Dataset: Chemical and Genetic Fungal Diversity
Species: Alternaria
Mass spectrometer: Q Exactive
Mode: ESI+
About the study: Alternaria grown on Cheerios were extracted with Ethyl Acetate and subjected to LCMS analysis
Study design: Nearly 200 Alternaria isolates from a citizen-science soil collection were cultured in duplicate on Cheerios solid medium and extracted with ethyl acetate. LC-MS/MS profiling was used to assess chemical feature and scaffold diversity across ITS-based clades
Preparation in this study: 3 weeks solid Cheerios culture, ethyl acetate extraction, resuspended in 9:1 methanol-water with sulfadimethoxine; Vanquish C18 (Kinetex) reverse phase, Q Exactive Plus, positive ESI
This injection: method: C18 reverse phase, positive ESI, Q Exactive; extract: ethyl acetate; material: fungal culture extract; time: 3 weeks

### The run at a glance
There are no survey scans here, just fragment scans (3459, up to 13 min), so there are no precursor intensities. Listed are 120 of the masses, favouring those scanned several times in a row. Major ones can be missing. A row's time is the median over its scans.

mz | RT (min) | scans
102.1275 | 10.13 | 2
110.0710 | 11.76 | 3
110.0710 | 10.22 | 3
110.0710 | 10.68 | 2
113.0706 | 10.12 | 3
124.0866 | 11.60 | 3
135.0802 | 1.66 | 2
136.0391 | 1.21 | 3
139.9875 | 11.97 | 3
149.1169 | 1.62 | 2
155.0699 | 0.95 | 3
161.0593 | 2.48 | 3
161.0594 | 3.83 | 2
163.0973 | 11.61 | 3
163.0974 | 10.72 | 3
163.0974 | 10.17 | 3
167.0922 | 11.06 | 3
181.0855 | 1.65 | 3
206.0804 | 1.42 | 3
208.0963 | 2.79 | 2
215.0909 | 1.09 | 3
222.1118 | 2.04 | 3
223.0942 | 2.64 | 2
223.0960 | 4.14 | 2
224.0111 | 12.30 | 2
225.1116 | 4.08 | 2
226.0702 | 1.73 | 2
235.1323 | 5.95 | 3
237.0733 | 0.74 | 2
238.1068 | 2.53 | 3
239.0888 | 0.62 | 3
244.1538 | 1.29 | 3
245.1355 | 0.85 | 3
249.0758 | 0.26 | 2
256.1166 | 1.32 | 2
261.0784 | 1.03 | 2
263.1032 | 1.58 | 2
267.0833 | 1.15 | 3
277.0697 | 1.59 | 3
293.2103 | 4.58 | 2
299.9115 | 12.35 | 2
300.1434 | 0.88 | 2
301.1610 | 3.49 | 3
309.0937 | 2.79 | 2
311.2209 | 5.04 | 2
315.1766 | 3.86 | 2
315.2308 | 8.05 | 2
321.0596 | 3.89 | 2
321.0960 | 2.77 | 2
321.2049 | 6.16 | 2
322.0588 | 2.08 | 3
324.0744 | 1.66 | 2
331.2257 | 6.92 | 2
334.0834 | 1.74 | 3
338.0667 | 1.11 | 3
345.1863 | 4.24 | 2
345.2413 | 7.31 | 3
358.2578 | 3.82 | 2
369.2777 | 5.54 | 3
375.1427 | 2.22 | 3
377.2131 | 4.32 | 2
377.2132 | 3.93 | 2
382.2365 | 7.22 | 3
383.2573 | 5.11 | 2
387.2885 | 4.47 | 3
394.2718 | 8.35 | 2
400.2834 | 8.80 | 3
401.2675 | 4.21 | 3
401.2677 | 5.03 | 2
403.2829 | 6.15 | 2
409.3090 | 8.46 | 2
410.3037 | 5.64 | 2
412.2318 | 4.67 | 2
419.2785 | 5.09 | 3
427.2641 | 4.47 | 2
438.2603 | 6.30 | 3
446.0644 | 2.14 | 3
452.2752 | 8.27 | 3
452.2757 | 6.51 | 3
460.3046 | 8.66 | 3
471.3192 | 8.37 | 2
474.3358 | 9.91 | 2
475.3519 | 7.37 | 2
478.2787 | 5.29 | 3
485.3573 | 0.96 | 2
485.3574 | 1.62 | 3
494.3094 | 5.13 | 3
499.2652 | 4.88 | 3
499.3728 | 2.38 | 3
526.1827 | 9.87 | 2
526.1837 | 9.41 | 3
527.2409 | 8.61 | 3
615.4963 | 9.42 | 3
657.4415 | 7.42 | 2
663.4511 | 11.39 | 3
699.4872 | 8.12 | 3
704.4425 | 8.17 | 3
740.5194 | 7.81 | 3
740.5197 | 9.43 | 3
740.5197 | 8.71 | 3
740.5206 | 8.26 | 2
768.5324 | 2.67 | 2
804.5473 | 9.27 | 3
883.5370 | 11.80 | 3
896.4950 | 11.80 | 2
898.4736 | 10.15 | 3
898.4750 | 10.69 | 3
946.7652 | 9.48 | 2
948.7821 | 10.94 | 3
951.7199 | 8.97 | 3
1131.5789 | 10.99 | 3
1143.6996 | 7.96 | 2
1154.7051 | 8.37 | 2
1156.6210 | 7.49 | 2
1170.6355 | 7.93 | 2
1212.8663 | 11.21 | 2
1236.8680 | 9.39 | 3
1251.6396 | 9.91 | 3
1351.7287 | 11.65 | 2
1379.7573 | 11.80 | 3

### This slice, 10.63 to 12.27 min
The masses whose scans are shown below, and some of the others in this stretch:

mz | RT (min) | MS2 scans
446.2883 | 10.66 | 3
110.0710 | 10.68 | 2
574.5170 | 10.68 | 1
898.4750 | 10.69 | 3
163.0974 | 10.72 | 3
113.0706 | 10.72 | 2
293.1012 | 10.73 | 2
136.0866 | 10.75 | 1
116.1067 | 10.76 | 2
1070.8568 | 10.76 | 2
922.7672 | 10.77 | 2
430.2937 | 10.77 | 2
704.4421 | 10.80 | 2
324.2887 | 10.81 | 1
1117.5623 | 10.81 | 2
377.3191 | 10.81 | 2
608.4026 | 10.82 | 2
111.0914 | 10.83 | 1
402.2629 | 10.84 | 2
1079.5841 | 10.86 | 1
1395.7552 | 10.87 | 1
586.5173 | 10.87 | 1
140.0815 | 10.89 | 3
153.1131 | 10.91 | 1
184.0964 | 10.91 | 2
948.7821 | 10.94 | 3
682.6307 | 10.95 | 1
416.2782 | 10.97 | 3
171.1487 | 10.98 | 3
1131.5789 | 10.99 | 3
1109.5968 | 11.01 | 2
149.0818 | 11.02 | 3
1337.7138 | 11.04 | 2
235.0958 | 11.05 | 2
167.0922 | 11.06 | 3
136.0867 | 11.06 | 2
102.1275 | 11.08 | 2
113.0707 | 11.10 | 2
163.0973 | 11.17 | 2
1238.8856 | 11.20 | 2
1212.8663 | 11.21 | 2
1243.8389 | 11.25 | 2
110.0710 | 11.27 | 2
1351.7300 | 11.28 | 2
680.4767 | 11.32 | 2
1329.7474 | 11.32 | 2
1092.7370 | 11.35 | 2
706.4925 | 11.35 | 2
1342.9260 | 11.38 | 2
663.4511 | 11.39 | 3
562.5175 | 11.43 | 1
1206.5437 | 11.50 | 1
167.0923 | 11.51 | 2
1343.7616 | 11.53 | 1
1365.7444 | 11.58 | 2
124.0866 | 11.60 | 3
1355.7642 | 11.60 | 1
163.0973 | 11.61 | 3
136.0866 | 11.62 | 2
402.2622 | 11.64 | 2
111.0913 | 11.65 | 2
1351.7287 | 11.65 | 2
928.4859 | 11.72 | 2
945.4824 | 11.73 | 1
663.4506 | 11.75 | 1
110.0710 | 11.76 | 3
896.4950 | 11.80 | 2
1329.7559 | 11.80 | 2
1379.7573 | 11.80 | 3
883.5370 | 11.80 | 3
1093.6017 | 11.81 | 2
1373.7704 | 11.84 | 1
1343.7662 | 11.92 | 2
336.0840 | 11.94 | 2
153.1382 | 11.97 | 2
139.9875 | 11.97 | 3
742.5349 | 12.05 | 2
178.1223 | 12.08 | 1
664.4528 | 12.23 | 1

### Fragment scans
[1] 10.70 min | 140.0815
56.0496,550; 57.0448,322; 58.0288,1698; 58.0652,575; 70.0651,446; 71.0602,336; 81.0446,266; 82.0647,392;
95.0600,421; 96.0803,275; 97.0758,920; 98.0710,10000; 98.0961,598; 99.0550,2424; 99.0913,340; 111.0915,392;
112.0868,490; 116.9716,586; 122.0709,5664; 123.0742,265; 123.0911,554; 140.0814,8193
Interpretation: Ion formula C6H10N3O+; adduct and structure open. Confidence 0.99.
Peak formulas, by exact mass: 56.0496: C3H6N+ loss of C3H4N2O; 58.0288: C2H4NO+ loss of C4H6N2; 58.0652: C3H8N+ loss of C3H2N2O; 70.0651: C4H8N+ loss of C2H2N2O; 95.0600: C5H7N2+ loss of CH3NO; 97.0758: C5H9N2+ loss of HNCO; 98.0710: C4H8N3+ loss of C2H2O; 99.0550: C4H7N2O+ loss of C2H3N; 112.0868: C5H10N3+ loss of CO; 122.0709: C6H8N3+ loss of H2O; 140.0814: precursor

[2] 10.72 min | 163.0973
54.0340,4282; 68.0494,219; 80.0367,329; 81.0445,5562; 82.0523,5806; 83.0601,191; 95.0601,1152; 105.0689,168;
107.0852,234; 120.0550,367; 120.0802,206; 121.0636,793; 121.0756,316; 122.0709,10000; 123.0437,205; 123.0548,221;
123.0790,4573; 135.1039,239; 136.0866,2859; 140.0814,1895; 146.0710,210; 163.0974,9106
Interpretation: Ion formula C8H11N4+; adduct and structure open. Confidence 1.00.
Peak formulas, by exact mass: 54.0340: C3H4N+; 81.0445: C4H5N2+ loss of C4H6N2; 95.0601: C5H7N2+ loss of C3H4N2; 122.0709: C6H8N3+ loss of C2H3N; 123.0790: C6H9N3+•; 136.0866: C7H10N3+ loss of HCN; 163.0974: precursor

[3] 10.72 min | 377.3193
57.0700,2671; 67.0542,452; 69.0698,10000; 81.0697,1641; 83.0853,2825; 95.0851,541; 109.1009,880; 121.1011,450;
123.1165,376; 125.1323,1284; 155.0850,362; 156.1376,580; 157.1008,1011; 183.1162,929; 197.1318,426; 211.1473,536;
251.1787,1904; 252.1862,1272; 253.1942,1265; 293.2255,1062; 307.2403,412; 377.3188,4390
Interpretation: Ion formula C28H41+; adduct and structure open. Confidence 1.00. Class: Steroids and steroid derivatives.
Peak formulas, by exact mass: 57.0700: C4H9+; 67.0542: C5H7+; 69.0698: C5H9+; 81.0697: C6H9+; 83.0853: C6H11+; 95.0851: C7H11+; 109.1009: C8H13+; 121.1011: C9H13+; 125.1323: C9H17+; 157.1008: C12H13+; 183.1162: C14H15+; 197.1318: C15H17+; 211.1473: C16H19+; 251.1787: C19H23+; 252.1862: C19H24+•; 253.1942: C19H25+; 293.2255: C22H29+ loss of C6H12; 307.2403: C23H31+ loss of C5H10; 377.3188: precursor

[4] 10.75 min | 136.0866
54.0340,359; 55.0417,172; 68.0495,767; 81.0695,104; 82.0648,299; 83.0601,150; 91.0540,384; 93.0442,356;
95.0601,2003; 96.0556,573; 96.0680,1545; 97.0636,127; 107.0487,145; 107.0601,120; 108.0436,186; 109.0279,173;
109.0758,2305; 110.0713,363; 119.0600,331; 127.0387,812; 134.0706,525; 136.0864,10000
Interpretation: Ion formula C7H10N3+; adduct and structure open. Confidence 1.00.
Peak formulas, by exact mass: 54.0340: C3H4N+ loss of C4H6N2; 68.0495: C4H6N+ loss of C3H4N2; 81.0695: C6H9+ loss of CHN3; 82.0648: C5H8N+ loss of C2H2N2; 83.0601: C4H7N2+ loss of C3H3N; 93.0442: C5H5N2+ loss of C2H5N; 95.0601: C5H7N2+ loss of C2H3N; 96.0556: C4H6N3+ loss of C3H4; 107.0601: C6H7N2+ loss of CH3N; 109.0758: C6H9N2+ loss of HCN; 110.0713: C5H8N3+ loss of C2H2; 119.0600: C7H7N2+ loss of NH3; 136.0864: precursor

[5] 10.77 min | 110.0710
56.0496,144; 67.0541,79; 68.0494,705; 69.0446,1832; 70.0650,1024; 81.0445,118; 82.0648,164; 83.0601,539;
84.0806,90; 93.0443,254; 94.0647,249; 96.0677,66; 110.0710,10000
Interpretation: Ion formula C5H8N3+; adduct and structure open. Confidence 1.00.
Peak formulas, by exact mass: 56.0496: C3H6N+ loss of C2H2N2; 68.0494: C4H6N+ loss of CH2N2; 69.0446: C3H5N2+ loss of C2H3N; 70.0650: C4H8N+ loss of CN2; 81.0445: C4H5N2+ loss of CH3N; 83.0601: C4H7N2+ loss of HCN; 93.0443: C5H5N2+ loss of NH3; 110.0710: precursor

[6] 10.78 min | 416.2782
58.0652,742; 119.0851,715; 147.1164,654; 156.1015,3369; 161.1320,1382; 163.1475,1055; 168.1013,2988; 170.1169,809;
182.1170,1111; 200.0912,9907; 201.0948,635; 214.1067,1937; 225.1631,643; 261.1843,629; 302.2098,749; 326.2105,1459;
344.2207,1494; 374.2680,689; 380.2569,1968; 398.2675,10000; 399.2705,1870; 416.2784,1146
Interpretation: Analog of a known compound (CCC(C)c1c(O)c(C(=O)C2C3C(C)CC(C)CC3C=CC2C2(C)OC2C)c(O)n1C); mass difference -14.0157, -CH2. 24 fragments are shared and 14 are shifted. Formula C25H37NO4, [M+H]+. Suggests one CH2 fewer (demethylated form or lower homolog). The formula is firmer than the structure.
Peak formulas, by exact mass: 119.0851: C9H11+; 147.1164: C11H15+; 156.1015: C8H14NO2+; 161.1320: C12H17+; 163.1475: C12H19+; 168.1013: C9H14NO2+; 170.1169: C9H16NO2+; 182.1170: C10H16NO2+; 200.0912: C9H14NO4+; 214.1067: C10H16NO4+; 225.1631: C17H21+; 261.1843: C17H25O2+; 302.2098: C19H28NO2+; 326.2105: C21H28NO2+ loss of C4H10O2; 344.2207: C21H30NO3+ loss of C4H8O; 374.2680: C23H36NO3+ loss of C2H2O; 380.2569: C25H34NO2+ loss of 2 H2O; 398.2675: C25H36NO3+ loss of H2O; 416.2784: precursor

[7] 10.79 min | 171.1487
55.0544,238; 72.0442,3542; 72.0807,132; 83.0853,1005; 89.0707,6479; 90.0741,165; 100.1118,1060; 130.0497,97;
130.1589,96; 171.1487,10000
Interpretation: C9H19N2O+; most likely C9H18N2O as [M+H]+. No structure assigned. Confidence 0.89.
Peak formulas, by exact mass: 72.0442: C3H6NO+ loss of C6H13N; 83.0853: C6H11+ loss of C3H8N2O; 89.0707: C3H9N2O+ loss of C6H10; 100.1118: C6H14N+ loss of C3H5NO; 171.1487: precursor
Chance of each structure for C9H18N2O [M+H]+: 28% 3-Cyclohexyl-1,1-dimethylurea, CN(C)C(=O)NC1CCCCC1; 72% not listed

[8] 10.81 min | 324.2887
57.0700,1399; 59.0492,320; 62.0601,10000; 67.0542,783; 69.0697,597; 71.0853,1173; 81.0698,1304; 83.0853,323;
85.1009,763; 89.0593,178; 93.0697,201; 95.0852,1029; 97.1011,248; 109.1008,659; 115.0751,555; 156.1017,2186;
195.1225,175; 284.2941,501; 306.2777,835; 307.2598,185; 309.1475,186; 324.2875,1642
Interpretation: N-acylethanolamine; NAE 18:2; C20H37NO2; [M+H]+.
Peak formulas, by exact mass: 57.0700: C4H9+; 62.0601: C2H8NO+; 67.0542: C5H7+; 69.0697: C5H9+; 71.0853: C5H11+; 81.0698: C6H9+; 85.1009: C6H13+; 95.0852: C7H11+; 109.1008: C8H13+; 115.0751: C6H11O2+; 156.1017: C8H14NO2+; 306.2777: C20H36NO+ loss of H2O; 324.2875: precursor

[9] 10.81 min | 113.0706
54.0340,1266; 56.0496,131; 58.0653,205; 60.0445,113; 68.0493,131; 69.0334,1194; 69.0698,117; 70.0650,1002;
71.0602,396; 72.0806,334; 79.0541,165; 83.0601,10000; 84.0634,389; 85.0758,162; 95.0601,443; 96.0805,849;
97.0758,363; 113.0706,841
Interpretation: Ion formula C5H9N2O+; adduct and structure open. Confidence 1.00.
Peak formulas, by exact mass: 54.0340: C3H4N+ loss of C2H5NO; 69.0334: C4H5O+ loss of CH4N2; 70.0650: C4H8N+ loss of HNCO; 83.0601: C4H7N2+ loss of CH2O; 95.0601: C5H7N2+ loss of H2O; 113.0706: precursor

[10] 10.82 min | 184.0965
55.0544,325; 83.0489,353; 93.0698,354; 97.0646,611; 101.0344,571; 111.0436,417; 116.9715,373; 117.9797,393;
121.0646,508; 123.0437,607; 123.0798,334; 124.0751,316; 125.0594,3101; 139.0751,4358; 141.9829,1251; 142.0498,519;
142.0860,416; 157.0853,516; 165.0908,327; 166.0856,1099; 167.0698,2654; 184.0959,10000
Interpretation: Ion formula C9H14NO3+; adduct and structure open. Confidence 0.99.
Peak formulas, by exact mass: 55.0544: C4H7+; 83.0489: C5H7O+; 93.0698: C7H9+ loss of C2H5NO3; 97.0646: C6H9O+ loss of C3H5NO2; 111.0436: C6H7O2+ loss of C3H7NO; 121.0646: C8H9O+ loss of CH5NO2; 123.0437: C7H7O2+ loss of C2H7NO; 123.0798: C8H11O+ loss of CH3NO2; 124.0751: C7H10NO+ loss of C2H4O2; 125.0594: C7H9O2+ loss of C2H5NO; 139.0751: C8H11O2+ loss of CH3NO; 142.0498: C6H8NO3+ loss of C3H6; 142.0860: C7H12NO2+ loss of C2H2O; 157.0853: C8H13O3+ loss of HCN; 166.0856: C9H12NO2+ loss of H2O; 167.0698: C9H11O3+ loss of NH3; 184.0959: precursor

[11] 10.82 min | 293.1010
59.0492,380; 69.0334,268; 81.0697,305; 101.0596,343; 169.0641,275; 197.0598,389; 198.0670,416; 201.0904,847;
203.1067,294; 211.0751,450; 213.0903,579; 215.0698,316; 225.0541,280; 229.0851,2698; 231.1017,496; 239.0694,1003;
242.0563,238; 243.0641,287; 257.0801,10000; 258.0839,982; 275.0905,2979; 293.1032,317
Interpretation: Level 2: Altenuene | C15H16O6 | [M+H]+ | COc1cc(O)c2c(c1)C1=CC(O)C(O)CC1(C)OC2=O. Belongs to Organoheterocyclic compounds > Benzopyrans.
Peak formulas, by exact mass: 69.0334: C4H5O+; 169.0641: C12H9O+; 197.0598: C13H9O2+; 201.0904: C13H13O2+ loss of C2H4O4; 203.1067: C13H15O2+ loss of C2H2O4; 211.0751: C14H11O2+; 213.0903: C14H13O2+ loss of CH4O4; 215.0698: C13H11O3+ loss of C2H6O3; 225.0541: C14H9O3+; 229.0851: C14H13O3+ loss of CH2O2 + H2O; 231.1017: C14H15O3+ loss of CH2O3; 239.0694: C15H11O3+ loss of 3 H2O; 257.0801: C15H13O4+ loss of 2 H2O; 275.0905: C15H15O5+ loss of H2O; 293.1032: precursor

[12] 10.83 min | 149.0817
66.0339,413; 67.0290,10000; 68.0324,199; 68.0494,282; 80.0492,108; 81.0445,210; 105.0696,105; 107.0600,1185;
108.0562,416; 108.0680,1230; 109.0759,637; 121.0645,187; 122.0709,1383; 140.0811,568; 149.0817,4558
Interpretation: Ion formula C7H9N4+; adduct and structure open. Confidence 1.00.
Peak formulas, by exact mass: 66.0339: C4H4N+ loss of C3H5N3; 67.0290: C3H3N2+ loss of C4H6N2; 107.0600: C6H7N2+ loss of CH2N2; 108.0562: C5H6N3+ loss of C2H3N; 108.0680: C6H8N2+•; 109.0759: C6H9N2+ loss of CN2; 122.0709: C6H8N3+ loss of HCN; 149.0817: precursor

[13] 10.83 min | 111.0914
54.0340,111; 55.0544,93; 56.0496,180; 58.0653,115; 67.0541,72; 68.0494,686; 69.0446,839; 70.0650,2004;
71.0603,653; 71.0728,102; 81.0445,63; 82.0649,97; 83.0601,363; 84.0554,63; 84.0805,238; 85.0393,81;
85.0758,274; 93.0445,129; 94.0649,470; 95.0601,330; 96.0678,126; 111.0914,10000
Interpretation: Ion formula C6H11N2+; adduct and structure open. Confidence 1.00.
Peak formulas, by exact mass: 54.0340: C3H4N+ loss of C3H7N; 55.0544: C4H7+ loss of C2H4N2; 56.0496: C3H6N+ loss of C3H5N; 58.0653: C3H8N+ loss of C3H3N; 68.0494: C4H6N+ loss of C2H5N; 69.0446: C3H5N2+ loss of C3H6; 70.0650: C4H8N+ loss of C2H3N; 71.0603: C3H7N2+ loss of C3H4; 82.0649: C5H8N+ loss of CH3N; 83.0601: C4H7N2+ loss of C2H4; 84.0805: C5H10N+ loss of HCN; 85.0758: C4H9N2+ loss of C2H2; 94.0649: C6H8N+ loss of NH3; 95.0601: C5H7N2+ loss of CH4; 111.0914: precursor

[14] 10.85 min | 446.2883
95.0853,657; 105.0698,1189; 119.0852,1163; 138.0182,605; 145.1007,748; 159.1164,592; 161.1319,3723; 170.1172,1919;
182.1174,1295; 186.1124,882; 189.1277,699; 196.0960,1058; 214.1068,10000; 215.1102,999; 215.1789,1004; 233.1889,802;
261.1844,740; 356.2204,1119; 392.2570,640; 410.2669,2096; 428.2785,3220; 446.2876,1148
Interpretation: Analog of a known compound (CCC(C)c1c(O)c(C(=O)C2C3C(C)CC(C)CC3C=CC2C2(C)OC2C)c(O)n1C); mass difference +15.9949, +O. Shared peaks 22, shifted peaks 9. Likely C26H39NO5, observed as [M+H]+. Most simply an extra oxygen (hydroxylated or oxidized form), position undetermined. The formula is firmer than the structure.
Peak formulas, by exact mass: 95.0853: C7H11+; 105.0698: C8H9+; 119.0852: C9H11+; 145.1007: C11H13+; 159.1164: C12H15+; 161.1319: C12H17+; 170.1172: C9H16NO2+; 182.1174: C10H16NO2+; 186.1124: C9H16NO3+; 189.1277: C13H17O+; 196.0960: C10H14NO3+; 214.1068: C10H16NO4+; 215.1789: C16H23+; 233.1889: C16H25O+; 261.1844: C17H25O2+; 356.2204: C22H30NO3+ loss of C4H10O2; 410.2669: C26H36NO3+ loss of 2 H2O; 428.2785: C26H38NO4+ loss of H2O; 446.2876: precursor

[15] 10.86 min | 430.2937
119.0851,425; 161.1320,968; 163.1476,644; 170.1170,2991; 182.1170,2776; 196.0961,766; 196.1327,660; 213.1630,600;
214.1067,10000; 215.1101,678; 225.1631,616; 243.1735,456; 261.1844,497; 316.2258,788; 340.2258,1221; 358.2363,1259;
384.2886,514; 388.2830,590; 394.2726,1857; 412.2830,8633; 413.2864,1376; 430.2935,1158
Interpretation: Level 2: C26H39NO4 | [M+H]+ | CCC(C)c1c(O)c(C(=O)C2C3C(C)CC(C)CC3C=CC2C2(C)OC2C)c(O)n1C.
Peak formulas, by exact mass: 119.0851: C9H11+; 161.1320: C12H17+; 163.1476: C12H19+; 170.1170: C9H16NO2+ (piece *c1c(O)c(C(C)CC)n(C)c1O); 182.1170: C10H16NO2+; 196.0961: C10H14NO3+ (piece *C(=O)c1c(O)c(C(C)CC)n(C)c1O); 196.1327: C11H18NO2+; 213.1630: C16H21+; 214.1067: C10H16NO4+; 225.1631: C17H21+; 243.1735: C17H23O+; 261.1844: C17H25O2+ (piece *C(=O)C1C2C(C)CC(C)CC2C=CC1C1(C)OC1C); 316.2258: C20H30NO2+; 340.2258: C22H30NO2+ loss of C4H10O2; 358.2363: C22H32NO3+ (piece *C1C=CC2CC(C)CC(C)C2C1C(=O)c1c(O)c(C(C)CC)n(C)c1O); 384.2886: C25H38NO2+ loss of CH2O2; 388.2830: C24H38NO3+ loss of C2H2O; 394.2726: C26H36NO2+ loss of 2 H2O; 412.2830: C26H38NO3+ loss of H2O; 430.2935: precursor

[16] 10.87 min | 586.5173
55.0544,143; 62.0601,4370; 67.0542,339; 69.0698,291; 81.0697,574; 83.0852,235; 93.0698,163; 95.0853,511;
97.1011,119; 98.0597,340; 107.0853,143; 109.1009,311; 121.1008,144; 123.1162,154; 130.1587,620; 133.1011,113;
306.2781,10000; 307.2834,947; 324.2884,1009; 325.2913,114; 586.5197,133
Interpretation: C38H68NO3+; most likely C38H67NO3 as [M+H]+. No structure assigned. Confidence 0.92. Class: Fatty Acyls.
Peak formulas, by exact mass: 62.0601: C2H8NO+; 81.0697: C6H9+; 95.0853: C7H11+; 130.1587: C8H20N+; 306.2781: C20H36NO+; 324.2884: C20H38NO2+; 586.5197: precursor
Chance of each structure for C38H67NO3 [M+H]+: 17% CCCCCC=CCC=CCCCCCCCC(=O)NCCOC(=O)CCCCCCCC=CCC=CCCCCC (in silico); 14% CCCCCC=CCC=CCCCCCCCC(=O)N(CCO)C(=O)CCCCCCCC=CCC=CCCCCC; 69% not listed

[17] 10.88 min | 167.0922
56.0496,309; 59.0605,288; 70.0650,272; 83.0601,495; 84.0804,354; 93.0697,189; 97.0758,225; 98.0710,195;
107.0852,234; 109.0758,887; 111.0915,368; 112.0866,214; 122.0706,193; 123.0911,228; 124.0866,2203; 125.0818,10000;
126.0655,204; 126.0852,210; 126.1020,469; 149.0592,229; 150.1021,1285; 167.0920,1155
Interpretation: C7H11N4O+; most likely C7H10N4O as [M+H]+. No structure assigned. Confidence 0.94. Class: Organonitrogen compounds.
Peak formulas, by exact mass: 83.0601: C4H7N2+ loss of C3H4N2O; 109.0758: C6H9N2+ loss of CH2N2O; 124.0866: C6H10N3+ loss of HNCO; 125.0818: C5H9N4+ loss of C2H2O; 167.0920: precursor
Chance of each structure for C7H10N4O [M+H]+: 6% CC(=O)Nc1nc(C)nc(C)n1 (in silico); 5% CC(=O)Nc1nnc(C)c(C)n1 (in silico); 4% N-[6-(methylamino)pyrimidin-4-yl]acetamide, CNc1cc(NC(C)=O)ncn1; 85% not listed

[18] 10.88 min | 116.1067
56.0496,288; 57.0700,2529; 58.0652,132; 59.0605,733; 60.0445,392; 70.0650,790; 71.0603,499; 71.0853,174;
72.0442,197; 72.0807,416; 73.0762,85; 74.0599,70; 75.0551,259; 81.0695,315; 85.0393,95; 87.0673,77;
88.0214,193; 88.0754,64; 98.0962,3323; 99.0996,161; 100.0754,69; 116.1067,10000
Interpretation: Ion formula C6H14NO+; adduct and structure open. Confidence 1.00.
Peak formulas, by exact mass: 56.0496: C3H6N+ loss of C3H8O; 57.0700: C4H9+ loss of C2H5NO; 60.0445: C2H6NO+ loss of C4H8; 70.0650: C4H8N+ loss of C2H6O; 71.0853: C5H11+ loss of CH3NO; 72.0442: C3H6NO+ loss of C3H8; 72.0807: C4H10N+ loss of C2H4O; 81.0695: C6H9+ loss of H2O + NH3; 98.0962: C6H12N+ loss of H2O; 116.1067: precursor

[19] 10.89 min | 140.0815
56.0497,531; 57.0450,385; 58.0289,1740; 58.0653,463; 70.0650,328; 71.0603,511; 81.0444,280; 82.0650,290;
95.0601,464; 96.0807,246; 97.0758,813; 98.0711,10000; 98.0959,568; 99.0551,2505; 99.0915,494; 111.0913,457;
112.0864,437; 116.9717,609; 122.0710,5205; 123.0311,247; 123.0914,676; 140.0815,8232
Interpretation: Ion formula C6H10N3O+; adduct and structure open. Confidence 0.99.
Peak formulas, by exact mass: 56.0497: C3H6N+ loss of C3H4N2O; 58.0289: C2H4NO+ loss of C4H6N2; 58.0653: C3H8N+ loss of C3H2N2O; 71.0603: C3H7N2+ loss of C3H3NO; 95.0601: C5H7N2+ loss of CH3NO; 97.0758: C5H9N2+ loss of HNCO; 98.0711: C4H8N3+ loss of C2H2O; 99.0551: C4H7N2O+ loss of C2H3N; 112.0864: C5H10N3+ loss of CO; 122.0710: C6H8N3+ loss of H2O; 140.0815: precursor

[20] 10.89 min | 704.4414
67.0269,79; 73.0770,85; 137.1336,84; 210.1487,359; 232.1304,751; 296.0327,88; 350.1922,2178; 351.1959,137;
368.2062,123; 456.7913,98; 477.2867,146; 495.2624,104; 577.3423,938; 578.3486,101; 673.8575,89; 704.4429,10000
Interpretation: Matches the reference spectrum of Enniatin A. Formula C36H63N3O9, ion [M+Na]+, structure CCC(C)C1C(=O)OC(C(C)C)C(=O)N(C)C(C(C)CC)C(=O)OC(C(C)C)C(=O)N(C)C(C(C)CC)C(=O)OC(C(C)C)C(=O)N1C. No standard was run, so an isomer is possible. (Organic acids and derivatives / Peptidomimetics).
Peak formulas, by exact mass: 210.1487: C12H20NO2+; 232.1304: C12H19NNaO2+; 368.2062: C19H30NO6+; 577.3423: C29H50N2NaO8+; 704.4429: precursor

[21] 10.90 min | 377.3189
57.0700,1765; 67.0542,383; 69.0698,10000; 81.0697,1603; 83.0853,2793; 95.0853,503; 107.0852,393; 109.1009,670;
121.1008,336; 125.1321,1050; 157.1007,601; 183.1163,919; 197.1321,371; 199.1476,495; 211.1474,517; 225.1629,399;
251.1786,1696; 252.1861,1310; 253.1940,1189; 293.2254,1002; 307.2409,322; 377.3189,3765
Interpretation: Ion formula C28H41+; adduct and structure open. Confidence 1.00. Class: Steroids and steroid derivatives.
Peak formulas, by exact mass: 57.0700: C4H9+; 69.0698: C5H9+; 81.0697: C6H9+; 83.0853: C6H11+; 95.0853: C7H11+; 109.1009: C8H13+; 125.1321: C9H17+; 157.1007: C12H13+; 183.1163: C14H15+; 199.1476: C15H19+; 211.1474: C16H19+; 251.1786: C19H23+; 252.1861: C19H24+•; 253.1940: C19H25+; 293.2254: C22H29+ loss of C6H12; 377.3189: precursor

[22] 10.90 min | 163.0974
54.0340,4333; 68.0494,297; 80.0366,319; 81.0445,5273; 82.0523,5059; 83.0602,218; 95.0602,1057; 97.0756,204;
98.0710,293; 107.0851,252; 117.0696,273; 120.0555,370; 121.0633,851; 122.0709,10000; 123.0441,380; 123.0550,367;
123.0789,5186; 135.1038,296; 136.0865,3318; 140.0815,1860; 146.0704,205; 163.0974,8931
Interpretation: Ion formula C8H11N4+; adduct and structure open. Confidence 1.00.
Peak formulas, by exact mass: 54.0340: C3H4N+; 81.0445: C4H5N2+ loss of C4H6N2; 95.0602: C5H7N2+ loss of C3H4N2; 122.0709: C6H8N3+ loss of C2H3N; 123.0789: C6H9N3+•; 136.0865: C7H10N3+ loss of HCN; 163.0974: precursor

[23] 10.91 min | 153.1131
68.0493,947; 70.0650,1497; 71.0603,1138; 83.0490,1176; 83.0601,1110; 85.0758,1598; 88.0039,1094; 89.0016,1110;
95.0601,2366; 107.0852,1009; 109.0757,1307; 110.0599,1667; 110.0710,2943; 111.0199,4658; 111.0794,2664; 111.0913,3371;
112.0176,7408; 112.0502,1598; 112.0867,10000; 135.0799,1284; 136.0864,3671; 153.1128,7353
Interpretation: Ion formula C7H13N4+; adduct and structure open. Confidence 0.97.
Peak formulas, by exact mass: 68.0493: C4H6N+ loss of C3H7N3; 70.0650: C4H8N+ loss of C3H5N3; 71.0603: C3H7N2+ loss of C4H6N2; 83.0601: C4H7N2+ loss of C3H6N2; 85.0758: C4H9N2+ loss of C3H4N2; 95.0601: C5H7N2+ loss of C2H6N2; 109.0757: C6H9N2+ loss of CH4N2; 110.0710: C5H8N3+ loss of C2H5N; 111.0913: C6H11N2+ loss of CH2N2; 112.0867: C5H10N3+ loss of C2H3N; 136.0864: C7H10N3+ loss of NH3; 153.1128: precursor

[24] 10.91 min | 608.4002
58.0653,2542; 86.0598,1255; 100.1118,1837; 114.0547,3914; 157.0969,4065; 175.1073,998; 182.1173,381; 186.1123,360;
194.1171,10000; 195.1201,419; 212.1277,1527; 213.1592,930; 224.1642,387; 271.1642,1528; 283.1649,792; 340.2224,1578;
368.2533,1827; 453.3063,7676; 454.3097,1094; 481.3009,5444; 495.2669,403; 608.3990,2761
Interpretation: C31H54N5O7+; most likely C31H53N5O7 as [M+H]+. No structure assigned. Confidence 1.00. Class: Peptidomimetics.
Peak formulas, by exact mass: 58.0653: C3H8N+; 86.0598: C4H8NO+; 100.1118: C6H14N+; 114.0547: C5H8NO2+; 157.0969: C7H13N2O2+; 175.1073: C7H15N2O3+; 194.1171: C11H16NO2+; 212.1277: C11H18NO3+; 213.1592: C11H21N2O2+; 271.1642: C13H23N2O4+; 283.1649: C14H23N2O4+; 340.2224: C17H30N3O4+; 368.2533: C19H34N3O4+; 453.3063: C23H41N4O5+; 481.3009: C24H41N4O6+; 608.3990: precursor
Chance of each structure for C31H53N5O7 [M+H]+: 7% CCC(C)C1NC(=O)C2CCCN2C(=O)C(C(C)CC)OC(=O)CCNC(=O)C(C)N(C)C(=O)C(C(C)CC)N(C)C1=O; 6% CCC(C)C1N=C(O)C2CCCN2C(=O)C(CC(C)C)OC(=O)CCN=C(O)C(C)N(C)C(=O)C(C(C)CC)N(C)C1=O; 87% not listed

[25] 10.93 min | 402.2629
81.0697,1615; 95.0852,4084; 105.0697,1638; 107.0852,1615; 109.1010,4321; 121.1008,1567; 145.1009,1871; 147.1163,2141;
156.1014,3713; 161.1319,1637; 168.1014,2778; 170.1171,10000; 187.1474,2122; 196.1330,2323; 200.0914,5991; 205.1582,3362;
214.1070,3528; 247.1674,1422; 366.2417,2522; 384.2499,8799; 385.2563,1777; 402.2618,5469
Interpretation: C24H36NO4+; most likely C24H35NO4 as [M+H]+. No structure assigned. Confidence 0.98.
Peak formulas, by exact mass: 81.0697: C6H9+; 95.0852: C7H11+; 105.0697: C8H9+; 107.0852: C8H11+; 109.1010: C8H13+; 121.1008: C9H13+; 145.1009: C11H13+; 147.1163: C11H15+; 156.1014: C8H14NO2+; 161.1319: C12H17+; 168.1014: C9H14NO2+; 170.1171: C9H16NO2+; 187.1474: C14H19+; 196.1330: C11H18NO2+; 200.0914: C9H14NO4+; 205.1582: C14H21O+; 214.1070: C10H16NO4+; 366.2417: C24H32NO2+ loss of 2 H2O; 402.2618: precursor
Chance of each structure for C24H35NO4 [M+H]+: 11% CC1=CC2CCCC(C)C2C(C(O)=C2C(=O)C(C(C)C)N(C)C2=O)C1C1OC1C; 3% CC(C)C1C(=O)C(=C(O)C2C3C(C)CCCC3C=CC2C2(C)OC2C)C(=O)N1C (in silico); 86% not listed

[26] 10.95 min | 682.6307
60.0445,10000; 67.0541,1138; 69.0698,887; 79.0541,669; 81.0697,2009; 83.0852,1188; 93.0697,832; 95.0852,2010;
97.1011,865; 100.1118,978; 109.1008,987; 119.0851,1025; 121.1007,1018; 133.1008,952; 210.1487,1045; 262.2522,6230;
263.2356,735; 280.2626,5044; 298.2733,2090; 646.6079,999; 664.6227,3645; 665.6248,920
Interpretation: C42H84NO5+; most likely C42H83NO5 as [M+H]+. No structure assigned. Confidence 0.99.
Peak formulas, by exact mass: 60.0445: C2H6NO+; 67.0541: C5H7+; 69.0698: C5H9+; 79.0541: C6H7+; 81.0697: C6H9+; 83.0852: C6H11+; 93.0697: C7H9+; 95.0852: C7H11+; 97.1011: C7H13+; 100.1118: C6H14N+; 109.1008: C8H13+; 119.0851: C9H11+; 121.1007: C9H13+; 133.1008: C10H13+; 210.1487: C12H20NO2+; 262.2522: C18H32N+; 263.2356: C18H31O+; 280.2626: C18H34NO+; 298.2733: C18H36NO2+; 664.6227: C42H82NO4+ loss of H2O

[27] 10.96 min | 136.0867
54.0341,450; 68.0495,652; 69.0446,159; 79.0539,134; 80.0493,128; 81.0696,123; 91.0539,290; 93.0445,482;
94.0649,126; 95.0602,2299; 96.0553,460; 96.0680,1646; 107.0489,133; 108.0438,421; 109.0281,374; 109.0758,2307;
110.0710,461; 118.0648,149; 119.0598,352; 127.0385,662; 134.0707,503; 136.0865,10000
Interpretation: Ion formula C7H10N3+; adduct and structure open. Confidence 1.00.
Peak formulas, by exact mass: 54.0341: C3H4N+ loss of C4H6N2; 68.0495: C4H6N+ loss of C3H4N2; 69.0446: C3H5N2+ loss of C4H5N; 79.0539: C6H7+ loss of CH3N3; 80.0493: C5H6N+ loss of C2H4N2; 81.0696: C6H9+ loss of CHN3; 93.0445: C5H5N2+ loss of C2H5N; 94.0649: C6H8N+ loss of CH2N2; 95.0602: C5H7N2+ loss of C2H3N; 96.0553: C4H6N3+ loss of C3H4; 109.0758: C6H9N2+ loss of HCN; 110.0710: C5H8N3+ loss of C2H2; 119.0598: C7H7N2+ loss of NH3; 136.0865: precursor

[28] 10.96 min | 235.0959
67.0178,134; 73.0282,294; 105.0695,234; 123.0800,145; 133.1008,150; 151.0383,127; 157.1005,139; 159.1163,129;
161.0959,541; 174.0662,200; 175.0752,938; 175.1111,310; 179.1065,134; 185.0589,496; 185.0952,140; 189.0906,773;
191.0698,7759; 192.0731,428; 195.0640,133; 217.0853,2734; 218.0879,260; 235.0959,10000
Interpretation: Ion formula C13H15O4+; adduct and structure open. Confidence 1.00.
Peak formulas, by exact mass: 161.0959: C11H13O+ loss of C2H2O3; 175.0752: C11H11O2+ loss of C2H4O2; 185.0589: C12H9O2+; 189.0906: C12H13O2+ loss of CH2O2; 191.0698: C11H11O3+ loss of C2H4O; 217.0853: C13H13O3+ loss of H2O; 235.0959: precursor

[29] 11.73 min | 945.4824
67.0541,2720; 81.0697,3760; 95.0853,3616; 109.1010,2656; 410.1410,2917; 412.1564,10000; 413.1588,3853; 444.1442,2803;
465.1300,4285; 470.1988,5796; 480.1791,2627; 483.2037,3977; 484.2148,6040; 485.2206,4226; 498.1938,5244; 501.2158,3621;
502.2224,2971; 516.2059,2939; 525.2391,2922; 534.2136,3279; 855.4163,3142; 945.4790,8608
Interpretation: Small ions: 109.1010 C8H13+, 95.0853 C7H11+, 81.0697 C6H9+, 67.0541 C5H7+. Formula: undetermined. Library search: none.

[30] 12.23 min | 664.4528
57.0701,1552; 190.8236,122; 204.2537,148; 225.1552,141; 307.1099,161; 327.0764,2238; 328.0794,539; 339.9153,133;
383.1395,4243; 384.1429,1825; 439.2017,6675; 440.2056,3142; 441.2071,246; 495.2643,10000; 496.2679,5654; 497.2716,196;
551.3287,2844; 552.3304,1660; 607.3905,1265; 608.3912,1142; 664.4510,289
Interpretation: [M+H]+ of C42H63O4P, probably Tris(2,4-di-tert-butylphenyl)phosphate, CC(C)(C)c1ccc(OP(=O)(Oc2ccc(C(C)(C)C)cc2C(C)(C)C)Oc2ccc(C(C)(C)C)cc2C(C)(C)C)c(C(C)(C)C)c1. Confidence 0.77. Class: Organic phosphoric acids and derivatives. What was isolated is the M+1 isotope of that ion.

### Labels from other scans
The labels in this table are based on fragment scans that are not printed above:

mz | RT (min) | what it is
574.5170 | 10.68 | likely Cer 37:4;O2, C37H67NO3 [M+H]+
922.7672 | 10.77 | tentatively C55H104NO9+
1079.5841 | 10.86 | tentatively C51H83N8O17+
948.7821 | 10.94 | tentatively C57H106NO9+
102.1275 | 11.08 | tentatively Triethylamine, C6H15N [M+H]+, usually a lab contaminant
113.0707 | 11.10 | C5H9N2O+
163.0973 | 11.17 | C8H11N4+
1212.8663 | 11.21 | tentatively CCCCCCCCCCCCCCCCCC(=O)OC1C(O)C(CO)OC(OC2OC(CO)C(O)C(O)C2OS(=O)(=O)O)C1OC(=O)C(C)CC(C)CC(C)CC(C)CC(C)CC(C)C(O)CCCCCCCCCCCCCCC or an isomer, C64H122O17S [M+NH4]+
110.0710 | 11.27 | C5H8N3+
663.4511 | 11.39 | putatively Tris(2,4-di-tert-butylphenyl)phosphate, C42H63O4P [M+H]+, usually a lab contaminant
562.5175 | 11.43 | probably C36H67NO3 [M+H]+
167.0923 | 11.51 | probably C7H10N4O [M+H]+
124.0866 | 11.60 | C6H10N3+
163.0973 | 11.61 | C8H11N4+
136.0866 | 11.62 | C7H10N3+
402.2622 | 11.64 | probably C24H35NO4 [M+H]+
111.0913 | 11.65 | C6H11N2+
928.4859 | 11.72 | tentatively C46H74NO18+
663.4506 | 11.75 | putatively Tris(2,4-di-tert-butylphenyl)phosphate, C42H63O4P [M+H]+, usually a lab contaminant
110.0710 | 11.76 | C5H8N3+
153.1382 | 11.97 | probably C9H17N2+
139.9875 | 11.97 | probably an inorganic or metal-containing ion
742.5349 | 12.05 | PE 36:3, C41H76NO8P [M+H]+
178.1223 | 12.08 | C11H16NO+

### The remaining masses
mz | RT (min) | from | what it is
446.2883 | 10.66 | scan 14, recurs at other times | probably C26H39NO5 [M+H]+ (perhaps background, or a peak's tail)
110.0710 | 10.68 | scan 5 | C5H8N3+
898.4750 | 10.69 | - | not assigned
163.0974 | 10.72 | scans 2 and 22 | C8H11N4+
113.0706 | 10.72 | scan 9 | C5H9N2O+
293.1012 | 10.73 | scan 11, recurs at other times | putatively Altenuene, C15H16O6 [M+H]+ (perhaps background, or a peak's tail)
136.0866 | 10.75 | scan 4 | C7H10N3+
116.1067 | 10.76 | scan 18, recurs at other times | C6H14NO+ (perhaps background, or a peak's tail)
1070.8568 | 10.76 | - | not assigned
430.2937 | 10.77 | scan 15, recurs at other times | putatively CCC(C)c1c(O)c(C(=O)C2C3C(C)CC(C)CC3C=CC2C2(C)OC2C)c(O)n1C, C26H39NO4 [M+H]+ (perhaps background, or a peak's tail)
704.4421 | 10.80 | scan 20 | putatively Enniatin A or an isomer, C36H63N3O9 [M+Na]+
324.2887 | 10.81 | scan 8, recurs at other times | NAE 18:2, C20H37NO2 [M+H]+ (perhaps background, or a peak's tail)
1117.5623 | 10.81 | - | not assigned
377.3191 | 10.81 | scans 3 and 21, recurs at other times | C28H41+ (perhaps background, or a peak's tail)
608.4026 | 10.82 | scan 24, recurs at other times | probably C31H53N5O7 [M+H]+ (perhaps background, or a peak's tail)
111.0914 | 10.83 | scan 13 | C6H11N2+
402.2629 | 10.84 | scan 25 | probably C24H35NO4 [M+H]+
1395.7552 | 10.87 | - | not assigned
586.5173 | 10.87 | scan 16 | probably C38H67NO3 [M+H]+
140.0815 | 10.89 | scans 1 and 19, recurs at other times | C6H10N3O+ (perhaps background, or a peak's tail)
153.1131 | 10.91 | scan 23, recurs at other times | C7H13N4+ (perhaps background, or a peak's tail)
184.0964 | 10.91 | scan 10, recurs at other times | C9H14NO3+ (perhaps background, or a peak's tail)
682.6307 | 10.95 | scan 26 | probably C42H83NO5 [M+H]+
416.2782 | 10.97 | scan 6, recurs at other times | probably C25H37NO4 [M+H]+ (perhaps background, or a peak's tail)
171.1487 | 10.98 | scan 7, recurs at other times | probably C9H18N2O [M+H]+ (perhaps background, or a peak's tail)
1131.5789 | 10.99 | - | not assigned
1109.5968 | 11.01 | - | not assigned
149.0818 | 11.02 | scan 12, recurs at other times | C7H9N4+ (perhaps background, or a peak's tail)
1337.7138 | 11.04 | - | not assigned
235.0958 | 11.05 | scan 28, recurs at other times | C13H15O4+ (perhaps background, or a peak's tail)
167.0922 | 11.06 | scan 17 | probably C7H10N4O [M+H]+
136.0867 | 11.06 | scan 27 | C7H10N3+
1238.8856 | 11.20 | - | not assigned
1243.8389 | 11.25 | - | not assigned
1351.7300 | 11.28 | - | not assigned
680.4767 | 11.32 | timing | probably [M+NH4]+ of the molecule that gives 663.4511 (putatively Tris(2,4-di-tert-butylphenyl)phosphate), usually a lab contaminant
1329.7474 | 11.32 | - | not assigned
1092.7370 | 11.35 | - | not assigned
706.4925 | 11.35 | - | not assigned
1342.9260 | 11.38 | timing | probably [2M+NH4]+ of the molecule that gives 663.4511 (putatively Tris(2,4-di-tert-butylphenyl)phosphate), usually a lab contaminant
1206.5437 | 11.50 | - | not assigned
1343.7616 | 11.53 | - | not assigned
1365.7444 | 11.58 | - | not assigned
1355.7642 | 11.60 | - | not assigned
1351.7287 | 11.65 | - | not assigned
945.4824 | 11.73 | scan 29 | not assigned
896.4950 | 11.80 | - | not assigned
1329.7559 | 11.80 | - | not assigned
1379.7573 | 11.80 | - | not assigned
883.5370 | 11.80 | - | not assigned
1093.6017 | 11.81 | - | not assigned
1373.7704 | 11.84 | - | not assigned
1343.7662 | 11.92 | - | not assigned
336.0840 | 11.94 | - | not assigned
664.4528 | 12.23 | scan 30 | perhaps an isotope peak of C42H64O4P+

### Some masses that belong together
- At 11.39 min, 3 masses probably come from one molecule, putatively Tris(2,4-di-tert-butylphenyl)phosphate (C42H63O4P), usually a lab contaminant: 663.4511 [M+H]+, 680.4767 [M+NH4]+ and 1342.9260 [2M+NH4]+.